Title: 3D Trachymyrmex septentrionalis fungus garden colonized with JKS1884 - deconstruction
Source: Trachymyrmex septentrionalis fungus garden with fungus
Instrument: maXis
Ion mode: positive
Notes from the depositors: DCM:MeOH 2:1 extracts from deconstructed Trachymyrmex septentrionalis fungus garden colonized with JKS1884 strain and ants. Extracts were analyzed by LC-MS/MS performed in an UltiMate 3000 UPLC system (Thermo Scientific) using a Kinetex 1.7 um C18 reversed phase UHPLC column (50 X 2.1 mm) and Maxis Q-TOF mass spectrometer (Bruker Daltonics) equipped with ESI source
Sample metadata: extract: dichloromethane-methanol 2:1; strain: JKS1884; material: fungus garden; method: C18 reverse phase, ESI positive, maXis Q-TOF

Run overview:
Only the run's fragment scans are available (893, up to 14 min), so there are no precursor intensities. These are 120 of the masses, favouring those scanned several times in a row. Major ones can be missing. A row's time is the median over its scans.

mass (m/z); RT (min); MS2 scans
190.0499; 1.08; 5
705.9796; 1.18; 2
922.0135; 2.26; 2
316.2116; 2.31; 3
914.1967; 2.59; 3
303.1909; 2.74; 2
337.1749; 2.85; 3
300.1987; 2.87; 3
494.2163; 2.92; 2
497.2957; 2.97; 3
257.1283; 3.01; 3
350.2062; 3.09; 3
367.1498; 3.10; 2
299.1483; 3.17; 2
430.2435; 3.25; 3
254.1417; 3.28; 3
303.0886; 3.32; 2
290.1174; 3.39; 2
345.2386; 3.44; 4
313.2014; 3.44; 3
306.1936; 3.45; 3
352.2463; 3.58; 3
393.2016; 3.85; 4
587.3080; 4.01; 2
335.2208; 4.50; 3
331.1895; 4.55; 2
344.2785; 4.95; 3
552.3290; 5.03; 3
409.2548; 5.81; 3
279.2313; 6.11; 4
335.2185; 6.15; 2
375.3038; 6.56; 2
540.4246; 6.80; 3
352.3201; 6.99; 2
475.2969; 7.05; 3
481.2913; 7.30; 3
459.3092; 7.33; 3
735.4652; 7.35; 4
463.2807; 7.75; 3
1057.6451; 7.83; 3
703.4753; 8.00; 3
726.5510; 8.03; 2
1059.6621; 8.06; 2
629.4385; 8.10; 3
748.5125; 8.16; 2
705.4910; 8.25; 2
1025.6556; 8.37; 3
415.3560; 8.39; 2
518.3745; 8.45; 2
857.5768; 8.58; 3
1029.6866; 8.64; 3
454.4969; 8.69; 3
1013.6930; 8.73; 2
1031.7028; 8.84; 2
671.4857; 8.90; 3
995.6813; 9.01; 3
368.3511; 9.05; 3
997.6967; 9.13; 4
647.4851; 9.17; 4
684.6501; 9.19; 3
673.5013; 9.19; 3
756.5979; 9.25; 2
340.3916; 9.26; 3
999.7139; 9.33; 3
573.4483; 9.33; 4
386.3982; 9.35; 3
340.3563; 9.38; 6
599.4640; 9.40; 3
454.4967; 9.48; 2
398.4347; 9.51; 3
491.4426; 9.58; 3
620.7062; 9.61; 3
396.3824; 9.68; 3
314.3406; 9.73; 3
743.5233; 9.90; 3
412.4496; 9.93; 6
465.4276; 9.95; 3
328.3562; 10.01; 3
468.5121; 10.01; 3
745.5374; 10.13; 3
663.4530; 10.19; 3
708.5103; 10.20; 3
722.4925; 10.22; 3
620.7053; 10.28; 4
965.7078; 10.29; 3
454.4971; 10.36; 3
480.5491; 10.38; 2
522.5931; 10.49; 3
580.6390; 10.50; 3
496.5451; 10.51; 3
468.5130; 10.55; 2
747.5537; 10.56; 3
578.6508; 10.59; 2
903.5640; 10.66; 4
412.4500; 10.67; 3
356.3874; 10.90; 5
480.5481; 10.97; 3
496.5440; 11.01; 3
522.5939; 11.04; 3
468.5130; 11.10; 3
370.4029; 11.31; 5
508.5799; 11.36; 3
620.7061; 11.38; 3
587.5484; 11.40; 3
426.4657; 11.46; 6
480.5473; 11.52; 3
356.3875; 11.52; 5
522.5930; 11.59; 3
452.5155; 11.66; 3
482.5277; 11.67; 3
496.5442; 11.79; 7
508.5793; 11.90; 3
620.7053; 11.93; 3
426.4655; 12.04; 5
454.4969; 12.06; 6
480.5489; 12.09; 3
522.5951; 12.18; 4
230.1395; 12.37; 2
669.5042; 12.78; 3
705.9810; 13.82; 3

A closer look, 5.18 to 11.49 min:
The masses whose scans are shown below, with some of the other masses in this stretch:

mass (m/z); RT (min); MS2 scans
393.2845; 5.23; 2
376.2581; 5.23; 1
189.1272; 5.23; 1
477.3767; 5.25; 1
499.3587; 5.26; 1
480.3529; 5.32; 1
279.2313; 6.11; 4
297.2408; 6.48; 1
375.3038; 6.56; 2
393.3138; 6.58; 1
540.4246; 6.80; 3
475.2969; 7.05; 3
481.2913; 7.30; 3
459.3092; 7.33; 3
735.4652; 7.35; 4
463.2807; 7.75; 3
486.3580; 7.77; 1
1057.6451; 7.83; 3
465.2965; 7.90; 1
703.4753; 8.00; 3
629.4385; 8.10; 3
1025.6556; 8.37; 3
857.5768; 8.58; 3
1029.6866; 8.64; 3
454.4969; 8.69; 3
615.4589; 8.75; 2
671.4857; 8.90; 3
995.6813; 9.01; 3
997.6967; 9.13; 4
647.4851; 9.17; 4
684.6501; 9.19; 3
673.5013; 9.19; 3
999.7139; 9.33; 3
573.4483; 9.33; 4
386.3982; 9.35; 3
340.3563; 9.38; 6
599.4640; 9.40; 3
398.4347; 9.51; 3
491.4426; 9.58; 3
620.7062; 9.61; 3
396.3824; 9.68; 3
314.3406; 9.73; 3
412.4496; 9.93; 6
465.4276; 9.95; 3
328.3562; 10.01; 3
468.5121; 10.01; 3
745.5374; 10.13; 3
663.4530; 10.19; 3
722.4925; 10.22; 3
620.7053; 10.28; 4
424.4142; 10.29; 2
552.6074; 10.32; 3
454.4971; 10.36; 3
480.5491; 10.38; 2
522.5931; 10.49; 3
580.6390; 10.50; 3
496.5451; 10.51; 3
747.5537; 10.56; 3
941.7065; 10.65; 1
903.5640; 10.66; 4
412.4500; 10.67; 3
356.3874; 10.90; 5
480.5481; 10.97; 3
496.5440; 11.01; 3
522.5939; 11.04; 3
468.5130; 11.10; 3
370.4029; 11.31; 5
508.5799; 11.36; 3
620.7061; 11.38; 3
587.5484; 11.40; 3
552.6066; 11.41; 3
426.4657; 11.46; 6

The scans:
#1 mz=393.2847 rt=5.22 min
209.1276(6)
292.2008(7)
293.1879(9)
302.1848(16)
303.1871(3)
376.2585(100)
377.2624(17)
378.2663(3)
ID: [M+NH4]+ of C21H33N3O3; best candidate, uncertain: CC(C)(C)C(=O)Nc1cc(NC(=O)C(C)(C)C)cc(NC(=O)C(C)(C)C)c1. Class: Benzene and substituted derivatives.
Annotated peaks: 376.2585 C21H34N3O3+ | 292.2008 C16H26N3O2+ | 209.1276 C11H17N2O2+
Ranked candidates for C21H33N3O3 [M+NH4]+: CC(C)(C)C(=O)Nc1cc(NC(=O)C(C)(C)C)cc(NC(=O)C(C)(C)C)c1: 67% | N-[3,5-bis(2-methylbutanoylamino)phenyl]-2-methylbutanamide, CCC(C)C(=O)Nc1cc(NC(=O)C(C)CC)cc(NC(=O)C(C)CC)c1: 5% | other: 28%

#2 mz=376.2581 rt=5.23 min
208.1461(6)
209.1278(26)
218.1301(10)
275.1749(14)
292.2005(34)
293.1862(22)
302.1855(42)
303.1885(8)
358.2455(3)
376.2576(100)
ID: Appears at about the same time as scan 1, and together they fit one molecule, C21H33N3O3, as [M+NH4]+ there and [M+H]+ here. Likely CC(C)(C)C(=O)Nc1cc(NC(=O)C(C)(C)C)cc(NC(=O)C(C)(C)C)c1 (C21H33N3O3, [M+H]+). Class: Benzene and substituted derivatives.
Annotated peaks: 302.1855 C17H24N3O2+ | 293.1862 C16H25N2O3+ | 292.2005 C16H26N3O2+ | 275.1749 C16H23N2O2+ | 209.1278 C11H17N2O2+ | 208.1461 C13H20O2+•
Ranked candidates for C21H33N3O3 [M+H]+: CC(C)(C)C(=O)Nc1cc(NC(=O)C(C)(C)C)cc(NC(=O)C(C)(C)C)c1: 71% | other: 29%

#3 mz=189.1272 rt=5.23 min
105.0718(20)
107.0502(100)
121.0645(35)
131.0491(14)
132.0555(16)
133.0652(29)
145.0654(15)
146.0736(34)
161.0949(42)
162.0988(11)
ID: Tentative composition C13H17O+. This spectrum alone may not be enough to confirm it.
Annotated peaks: 146.0736 C10H10O+• | 145.0654 C10H9O+ | 133.0652 C9H9O+ | 131.0491 C9H7O+ | 121.0645 C8H9O+ | 107.0502 C7H7O+

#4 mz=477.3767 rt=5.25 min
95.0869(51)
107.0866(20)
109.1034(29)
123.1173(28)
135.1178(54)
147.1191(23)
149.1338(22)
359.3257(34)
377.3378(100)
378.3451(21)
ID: Tentative composition C26H53O7+. Another ion of the same compound would help confirm this.

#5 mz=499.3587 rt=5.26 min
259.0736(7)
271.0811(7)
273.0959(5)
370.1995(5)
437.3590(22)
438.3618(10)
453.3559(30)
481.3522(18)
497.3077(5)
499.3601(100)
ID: Tentative composition C26H52NaO7+. This scan alone may not settle the call.

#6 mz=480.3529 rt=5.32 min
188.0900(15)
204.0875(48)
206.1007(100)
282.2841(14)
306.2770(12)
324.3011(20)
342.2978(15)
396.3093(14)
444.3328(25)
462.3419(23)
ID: Tentative composition C24H50NO8+.

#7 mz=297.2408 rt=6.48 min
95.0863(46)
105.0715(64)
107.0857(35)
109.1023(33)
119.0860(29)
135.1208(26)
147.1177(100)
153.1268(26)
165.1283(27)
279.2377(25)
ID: Ion formula C18H33O3+; adduct and structure open. This scan alone may not settle the call.

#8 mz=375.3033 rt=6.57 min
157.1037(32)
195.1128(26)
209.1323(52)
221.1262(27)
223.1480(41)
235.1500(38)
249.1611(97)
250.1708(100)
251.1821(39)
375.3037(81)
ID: Tentative composition C28H39+. Another ion of the same compound would help confirm this.

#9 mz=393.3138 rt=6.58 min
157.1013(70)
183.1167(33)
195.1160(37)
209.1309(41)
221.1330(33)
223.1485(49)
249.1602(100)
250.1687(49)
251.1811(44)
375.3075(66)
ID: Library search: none. No confident formula. By mass alone: 157.1013 C12H13+.

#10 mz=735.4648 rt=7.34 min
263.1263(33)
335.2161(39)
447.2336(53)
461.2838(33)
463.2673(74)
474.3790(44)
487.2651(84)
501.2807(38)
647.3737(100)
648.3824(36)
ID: Tentative composition C39H68NaO11+.
Annotated peaks: 648.3824 C34H57NaO10+• | 647.3737 C34H56NaO10+ | 501.2807 C27H42NaO7+ | 487.2651 C26H40NaO7+ | 447.2336 C23H36NaO7+ | 263.1263 C13H20NaO4+

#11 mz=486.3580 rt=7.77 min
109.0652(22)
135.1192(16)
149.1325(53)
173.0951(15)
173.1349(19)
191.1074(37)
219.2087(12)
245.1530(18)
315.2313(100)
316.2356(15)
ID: Tentative composition C30H48NO4+.
Annotated peaks: 315.2313 C21H31O2+ | 245.1530 C16H21O2+ | 191.1074 C12H15O2+ | 149.1325 C11H17+ | 109.0652 C7H9O+

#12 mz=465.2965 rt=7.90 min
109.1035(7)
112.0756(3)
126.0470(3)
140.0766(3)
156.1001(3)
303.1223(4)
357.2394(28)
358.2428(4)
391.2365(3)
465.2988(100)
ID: Tentative composition C28H42NaO4+.

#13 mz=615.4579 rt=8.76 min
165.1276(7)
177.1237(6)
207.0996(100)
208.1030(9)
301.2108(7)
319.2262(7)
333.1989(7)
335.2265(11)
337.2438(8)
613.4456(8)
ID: Tentative composition C36H64NaO6+. This spectrum alone may not be enough to confirm it.
Annotated peaks: 207.0996 C10H16NaO3+ | 165.1276 C11H17O+

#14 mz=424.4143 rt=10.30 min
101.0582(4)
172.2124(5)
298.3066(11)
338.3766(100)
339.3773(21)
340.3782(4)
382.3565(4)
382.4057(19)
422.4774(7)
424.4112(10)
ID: Tentative composition C27H54NO2+. This scan alone may not settle the call.
Annotated peaks: 424.4112 precursor | 382.4057 C25H52NO+ | 338.3766 C23H48N+

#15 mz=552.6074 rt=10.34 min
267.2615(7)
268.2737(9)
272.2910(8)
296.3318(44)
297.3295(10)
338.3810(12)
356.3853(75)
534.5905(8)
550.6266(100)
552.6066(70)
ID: Tentative composition C37H78NO+.

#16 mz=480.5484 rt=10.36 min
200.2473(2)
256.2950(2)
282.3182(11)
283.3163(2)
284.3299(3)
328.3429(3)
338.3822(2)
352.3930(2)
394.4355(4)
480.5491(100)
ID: Tentative composition C33H70N+.

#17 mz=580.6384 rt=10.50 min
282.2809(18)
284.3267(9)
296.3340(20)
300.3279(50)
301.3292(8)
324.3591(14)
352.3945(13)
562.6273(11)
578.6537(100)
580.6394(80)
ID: Tentative composition C39H82NO+. This scan alone may not settle the call.

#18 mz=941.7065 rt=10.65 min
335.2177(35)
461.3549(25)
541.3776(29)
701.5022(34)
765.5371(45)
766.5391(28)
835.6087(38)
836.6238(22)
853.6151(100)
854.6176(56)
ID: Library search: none. No confident formula.

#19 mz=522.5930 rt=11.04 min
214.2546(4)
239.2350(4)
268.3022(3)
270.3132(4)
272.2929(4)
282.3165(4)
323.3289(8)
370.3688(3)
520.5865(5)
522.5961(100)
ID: Tentative composition C36H76N+. This scan alone may not settle the call.

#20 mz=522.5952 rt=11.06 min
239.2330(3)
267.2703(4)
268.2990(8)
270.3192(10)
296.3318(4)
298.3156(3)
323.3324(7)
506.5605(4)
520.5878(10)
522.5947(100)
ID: Tentative composition C36H76N+.

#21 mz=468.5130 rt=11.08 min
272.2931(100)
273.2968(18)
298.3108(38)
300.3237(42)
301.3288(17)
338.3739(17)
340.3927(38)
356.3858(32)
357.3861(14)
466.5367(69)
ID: Tentative composition C31H66NO+. This scan alone may not settle the call.

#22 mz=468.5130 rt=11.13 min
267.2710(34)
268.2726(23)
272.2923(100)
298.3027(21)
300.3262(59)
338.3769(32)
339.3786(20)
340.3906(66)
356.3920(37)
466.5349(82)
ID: Tentative composition C31H66NO+. This scan alone may not settle the call.

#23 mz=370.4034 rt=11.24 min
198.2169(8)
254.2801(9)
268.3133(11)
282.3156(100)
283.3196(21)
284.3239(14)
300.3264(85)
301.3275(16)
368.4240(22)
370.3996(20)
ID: Tentative composition C24H52NO+. This scan alone may not settle the call.
Annotated peaks: 300.3264 C19H42NO+ | 282.3156 C19H40N+

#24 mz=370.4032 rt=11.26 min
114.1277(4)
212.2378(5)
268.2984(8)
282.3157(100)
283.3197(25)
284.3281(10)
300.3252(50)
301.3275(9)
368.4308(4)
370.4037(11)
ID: Tentative composition C24H52NO+. This scan alone may not settle the call.
Annotated peaks: 370.4037 precursor | 300.3252 C19H42NO+ | 282.3157 C19H40N+ | 212.2378 C14H30N+

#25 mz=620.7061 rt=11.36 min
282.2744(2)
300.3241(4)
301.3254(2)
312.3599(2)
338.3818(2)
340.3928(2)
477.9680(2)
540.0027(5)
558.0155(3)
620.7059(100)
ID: Likely inorganic or metal-containing ion. This scan alone may not settle the call.

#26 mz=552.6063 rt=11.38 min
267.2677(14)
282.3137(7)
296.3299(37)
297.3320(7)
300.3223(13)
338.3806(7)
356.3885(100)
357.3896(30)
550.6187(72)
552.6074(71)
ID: Tentative composition C37H78NO+.
Annotated peaks: 552.6074 precursor | 356.3885 C23H50NO+ | 296.3299 C20H42N+ | 267.2677 C18H35O+

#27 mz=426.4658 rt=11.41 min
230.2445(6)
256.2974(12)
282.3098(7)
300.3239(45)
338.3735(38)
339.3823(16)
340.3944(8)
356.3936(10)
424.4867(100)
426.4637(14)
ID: Tentative composition C28H60NO+. This scan alone may not settle the call. Much of the strong signal is not assigned to this ion.

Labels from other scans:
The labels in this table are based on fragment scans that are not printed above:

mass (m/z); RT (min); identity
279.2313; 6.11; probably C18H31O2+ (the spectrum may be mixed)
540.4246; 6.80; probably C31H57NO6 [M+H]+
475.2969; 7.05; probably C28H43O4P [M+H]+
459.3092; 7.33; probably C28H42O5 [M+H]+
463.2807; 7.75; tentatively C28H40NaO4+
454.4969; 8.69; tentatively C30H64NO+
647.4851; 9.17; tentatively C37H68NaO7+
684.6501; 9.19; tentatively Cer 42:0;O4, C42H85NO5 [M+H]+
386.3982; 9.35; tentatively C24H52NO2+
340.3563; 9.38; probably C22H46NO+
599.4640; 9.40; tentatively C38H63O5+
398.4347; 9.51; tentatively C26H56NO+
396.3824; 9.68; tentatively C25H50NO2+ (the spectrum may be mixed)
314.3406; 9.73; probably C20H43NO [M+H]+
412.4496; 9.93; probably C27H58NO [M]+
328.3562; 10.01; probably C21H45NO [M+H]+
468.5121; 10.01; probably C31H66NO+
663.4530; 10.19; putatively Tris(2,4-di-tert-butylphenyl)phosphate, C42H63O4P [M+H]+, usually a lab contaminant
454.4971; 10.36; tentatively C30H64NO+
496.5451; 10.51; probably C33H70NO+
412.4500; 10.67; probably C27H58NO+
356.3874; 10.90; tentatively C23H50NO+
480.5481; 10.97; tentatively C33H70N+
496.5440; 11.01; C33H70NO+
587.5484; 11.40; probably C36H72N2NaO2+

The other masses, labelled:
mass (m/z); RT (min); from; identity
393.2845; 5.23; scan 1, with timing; probably [M+NH4]+ of the molecule that gives 376.2581 (C21H33N3O3), usually a lab contaminant
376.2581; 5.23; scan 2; likely CC(C)(C)C(=O)Nc1cc(NC(=O)C(C)(C)C)cc(NC(=O)C(C)(C)C)c1, C21H33N3O3 [M+H]+, usually a lab contaminant
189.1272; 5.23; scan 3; tentatively C13H17O+
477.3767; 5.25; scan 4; tentatively C26H53O7+
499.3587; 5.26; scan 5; tentatively C26H52NaO7+
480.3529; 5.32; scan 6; tentatively C24H50NO8+
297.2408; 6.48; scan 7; probably C18H33O3+
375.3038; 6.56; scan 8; tentatively C28H39+
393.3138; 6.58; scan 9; unlabelled
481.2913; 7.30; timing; probably [M+Na]+ of the molecule that gives 459.3092 (C28H42O5)
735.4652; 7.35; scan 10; tentatively C39H68NaO11+
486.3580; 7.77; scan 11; tentatively C30H48NO4+
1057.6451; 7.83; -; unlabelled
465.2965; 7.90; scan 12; tentatively C28H42NaO4+
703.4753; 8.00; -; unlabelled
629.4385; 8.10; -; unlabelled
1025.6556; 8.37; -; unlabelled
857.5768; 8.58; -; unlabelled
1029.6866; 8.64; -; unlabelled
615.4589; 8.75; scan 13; tentatively C36H64NaO6+
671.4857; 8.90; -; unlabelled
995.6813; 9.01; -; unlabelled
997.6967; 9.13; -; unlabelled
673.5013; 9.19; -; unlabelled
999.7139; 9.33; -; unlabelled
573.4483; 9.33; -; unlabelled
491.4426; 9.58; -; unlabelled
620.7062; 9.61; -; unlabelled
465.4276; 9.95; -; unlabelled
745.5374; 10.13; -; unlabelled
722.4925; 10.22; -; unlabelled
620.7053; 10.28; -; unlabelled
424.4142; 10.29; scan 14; tentatively C27H54NO2+
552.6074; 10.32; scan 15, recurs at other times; tentatively C37H78NO+ (perhaps background, or a peak's tail)
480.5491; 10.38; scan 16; tentatively C33H70N+
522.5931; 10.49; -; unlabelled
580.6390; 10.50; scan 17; tentatively C39H82NO+
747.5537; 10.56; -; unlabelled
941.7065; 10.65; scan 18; unlabelled
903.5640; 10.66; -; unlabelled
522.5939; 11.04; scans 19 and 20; tentatively C36H76N+
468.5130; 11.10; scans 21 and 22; tentatively C31H66NO+
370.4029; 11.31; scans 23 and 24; tentatively C24H52NO+
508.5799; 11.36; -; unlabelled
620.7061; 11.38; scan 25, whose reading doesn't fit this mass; unlabelled
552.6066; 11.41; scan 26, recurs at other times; tentatively C37H78NO+ (perhaps background, or a peak's tail)
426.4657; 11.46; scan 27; tentatively C28H60NO+ (the spectrum may be mixed)

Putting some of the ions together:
- At 5.23 min, 2 masses probably come from one molecule, likely CC(C)(C)C(=O)Nc1cc(NC(=O)C(C)(C)C)cc(NC(=O)C(C)(C)C)c1 (C21H33N3O3), usually a lab contaminant: 376.2581 [M+H]+ and 393.2845 [M+NH4]+.
- At 7.33 min, 2 masses probably come from one molecule, C28H42O5: 459.3092 [M+H]+ and 481.2913 [M+Na]+.